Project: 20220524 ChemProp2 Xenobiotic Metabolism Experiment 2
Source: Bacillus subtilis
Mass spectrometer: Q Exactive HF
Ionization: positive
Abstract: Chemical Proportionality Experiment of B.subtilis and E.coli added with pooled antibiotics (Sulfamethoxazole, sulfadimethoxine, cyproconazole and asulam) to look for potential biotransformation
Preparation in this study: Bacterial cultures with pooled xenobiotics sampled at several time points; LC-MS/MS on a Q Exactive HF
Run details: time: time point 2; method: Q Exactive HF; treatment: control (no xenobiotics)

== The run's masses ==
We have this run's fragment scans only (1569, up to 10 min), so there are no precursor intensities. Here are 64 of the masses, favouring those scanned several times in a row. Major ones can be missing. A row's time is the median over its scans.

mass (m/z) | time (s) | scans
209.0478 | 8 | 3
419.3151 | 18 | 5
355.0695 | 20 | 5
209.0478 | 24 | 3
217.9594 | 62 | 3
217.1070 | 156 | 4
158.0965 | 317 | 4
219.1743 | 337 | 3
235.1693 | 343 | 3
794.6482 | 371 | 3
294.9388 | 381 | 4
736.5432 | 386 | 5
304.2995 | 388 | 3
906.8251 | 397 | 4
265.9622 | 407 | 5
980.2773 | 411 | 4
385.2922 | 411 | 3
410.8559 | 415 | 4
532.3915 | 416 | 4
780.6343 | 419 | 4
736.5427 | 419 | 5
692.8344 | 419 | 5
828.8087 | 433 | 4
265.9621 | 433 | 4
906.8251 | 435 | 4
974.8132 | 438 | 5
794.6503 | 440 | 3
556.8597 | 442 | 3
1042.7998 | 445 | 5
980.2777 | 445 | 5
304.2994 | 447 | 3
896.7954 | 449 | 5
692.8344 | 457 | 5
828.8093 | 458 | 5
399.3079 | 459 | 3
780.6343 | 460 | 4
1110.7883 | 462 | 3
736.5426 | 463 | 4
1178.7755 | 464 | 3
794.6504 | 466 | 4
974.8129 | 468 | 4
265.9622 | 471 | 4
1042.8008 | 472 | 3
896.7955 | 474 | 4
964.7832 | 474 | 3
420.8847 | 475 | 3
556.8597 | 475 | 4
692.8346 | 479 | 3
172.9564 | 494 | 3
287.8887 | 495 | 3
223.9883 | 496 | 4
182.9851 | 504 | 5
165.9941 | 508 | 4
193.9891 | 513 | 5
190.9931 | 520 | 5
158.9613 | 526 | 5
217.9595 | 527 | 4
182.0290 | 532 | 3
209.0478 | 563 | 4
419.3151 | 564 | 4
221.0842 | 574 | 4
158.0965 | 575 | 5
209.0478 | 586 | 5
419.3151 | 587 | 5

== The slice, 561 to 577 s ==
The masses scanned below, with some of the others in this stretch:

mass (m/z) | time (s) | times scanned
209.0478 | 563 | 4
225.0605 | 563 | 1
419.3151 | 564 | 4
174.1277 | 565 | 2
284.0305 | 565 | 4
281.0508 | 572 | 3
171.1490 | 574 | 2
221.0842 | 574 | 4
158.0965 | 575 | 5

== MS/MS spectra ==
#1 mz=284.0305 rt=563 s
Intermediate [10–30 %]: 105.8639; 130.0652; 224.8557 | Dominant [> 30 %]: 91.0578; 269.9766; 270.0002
Reads as inorganic or metal-containing ion. This scan alone may not settle the call.

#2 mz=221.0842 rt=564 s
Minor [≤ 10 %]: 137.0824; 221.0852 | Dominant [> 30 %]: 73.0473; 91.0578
Reads as metal adduct ion. This scan alone may not settle the call.

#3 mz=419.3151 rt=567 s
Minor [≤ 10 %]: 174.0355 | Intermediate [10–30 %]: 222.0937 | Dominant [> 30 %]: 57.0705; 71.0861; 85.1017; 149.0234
C26H43O4+; most likely C26H42O4 as [M+H]+. No structure assigned.
Annotated peaks:
149.0234 C8H5O3+
85.1017 C6H13+
71.0861 C5H11+
57.0705 C4H9+

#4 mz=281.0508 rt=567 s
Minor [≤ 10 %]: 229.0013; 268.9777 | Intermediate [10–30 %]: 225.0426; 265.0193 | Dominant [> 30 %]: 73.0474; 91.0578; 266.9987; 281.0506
Reads as siloxane background ion.

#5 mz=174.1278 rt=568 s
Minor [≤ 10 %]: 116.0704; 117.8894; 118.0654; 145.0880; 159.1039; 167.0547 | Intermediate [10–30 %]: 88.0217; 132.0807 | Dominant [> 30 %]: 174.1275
[M+H]+ of C12H15N; best candidate, uncertain: 2,2,4-Trimethyl-1,2-dihydroquinoline, CC1=CC(C)(C)Nc2ccccc21.
Annotated peaks:
174.1275 C12H16N+ (precursor)
159.1039 C11H13N+•
145.0880 C10H11N+•
132.0807 C9H10N+ (C3H6 lost)
118.0654 C8H8N+ (C4H8 lost)
Possible structures for C12H15N [M+H]+ (probability):
55% 2,2,4-Trimethyl-1,2-dihydroquinoline, CC1=CC(C)(C)Nc2ccccc21
45% none of these

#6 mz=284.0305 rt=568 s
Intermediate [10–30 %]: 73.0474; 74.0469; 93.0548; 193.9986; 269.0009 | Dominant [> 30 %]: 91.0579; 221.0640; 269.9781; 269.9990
Reads as inorganic or metal-containing ion. This scan alone may not settle the call.

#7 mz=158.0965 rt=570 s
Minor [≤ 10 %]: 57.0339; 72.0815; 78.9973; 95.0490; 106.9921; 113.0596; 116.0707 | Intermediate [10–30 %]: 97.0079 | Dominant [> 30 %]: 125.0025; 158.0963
Composition C11H12N+; not identified further. May be an in-source fragment.

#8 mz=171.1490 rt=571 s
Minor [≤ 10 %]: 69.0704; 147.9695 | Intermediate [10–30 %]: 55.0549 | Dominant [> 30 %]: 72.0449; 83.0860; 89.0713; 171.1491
C9H19N2O+; most likely C9H18N2O as [M+H]+. No structure assigned.
Annotated peaks:
171.1491 C9H19N2O+ (precursor)
89.0713 C3H9N2O+ (C6H10 lost)
83.0860 C6H11+ (C3H8N2O lost)
72.0449 C3H6NO+ (C6H13N lost)
55.0549 C4H7+
Possible structures for C9H18N2O [M+H]+ (probability):
28% 3-Cyclohexyl-1,1-dimethylurea, CN(C)C(=O)NC1CCCCC1
72% none of these

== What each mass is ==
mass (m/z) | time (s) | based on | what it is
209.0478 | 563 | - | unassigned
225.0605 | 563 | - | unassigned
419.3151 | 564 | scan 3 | probably C26H42O4 [M+H]+
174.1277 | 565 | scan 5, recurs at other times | tentatively 2,2,4-Trimethyl-1,2-dihydroquinoline, C12H15N [M+H]+, usually a lab contaminant (perhaps background, or a peak's tail)
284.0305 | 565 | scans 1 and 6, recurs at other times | probably an inorganic or metal-containing ion (perhaps background, or a peak's tail)
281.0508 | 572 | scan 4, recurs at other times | probably a siloxane background ion (perhaps background, or a peak's tail)
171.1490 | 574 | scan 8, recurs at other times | probably C9H18N2O [M+H]+ (perhaps background, or a peak's tail)
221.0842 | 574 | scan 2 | probably a metal adduct ion
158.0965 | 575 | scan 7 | probably C11H12N+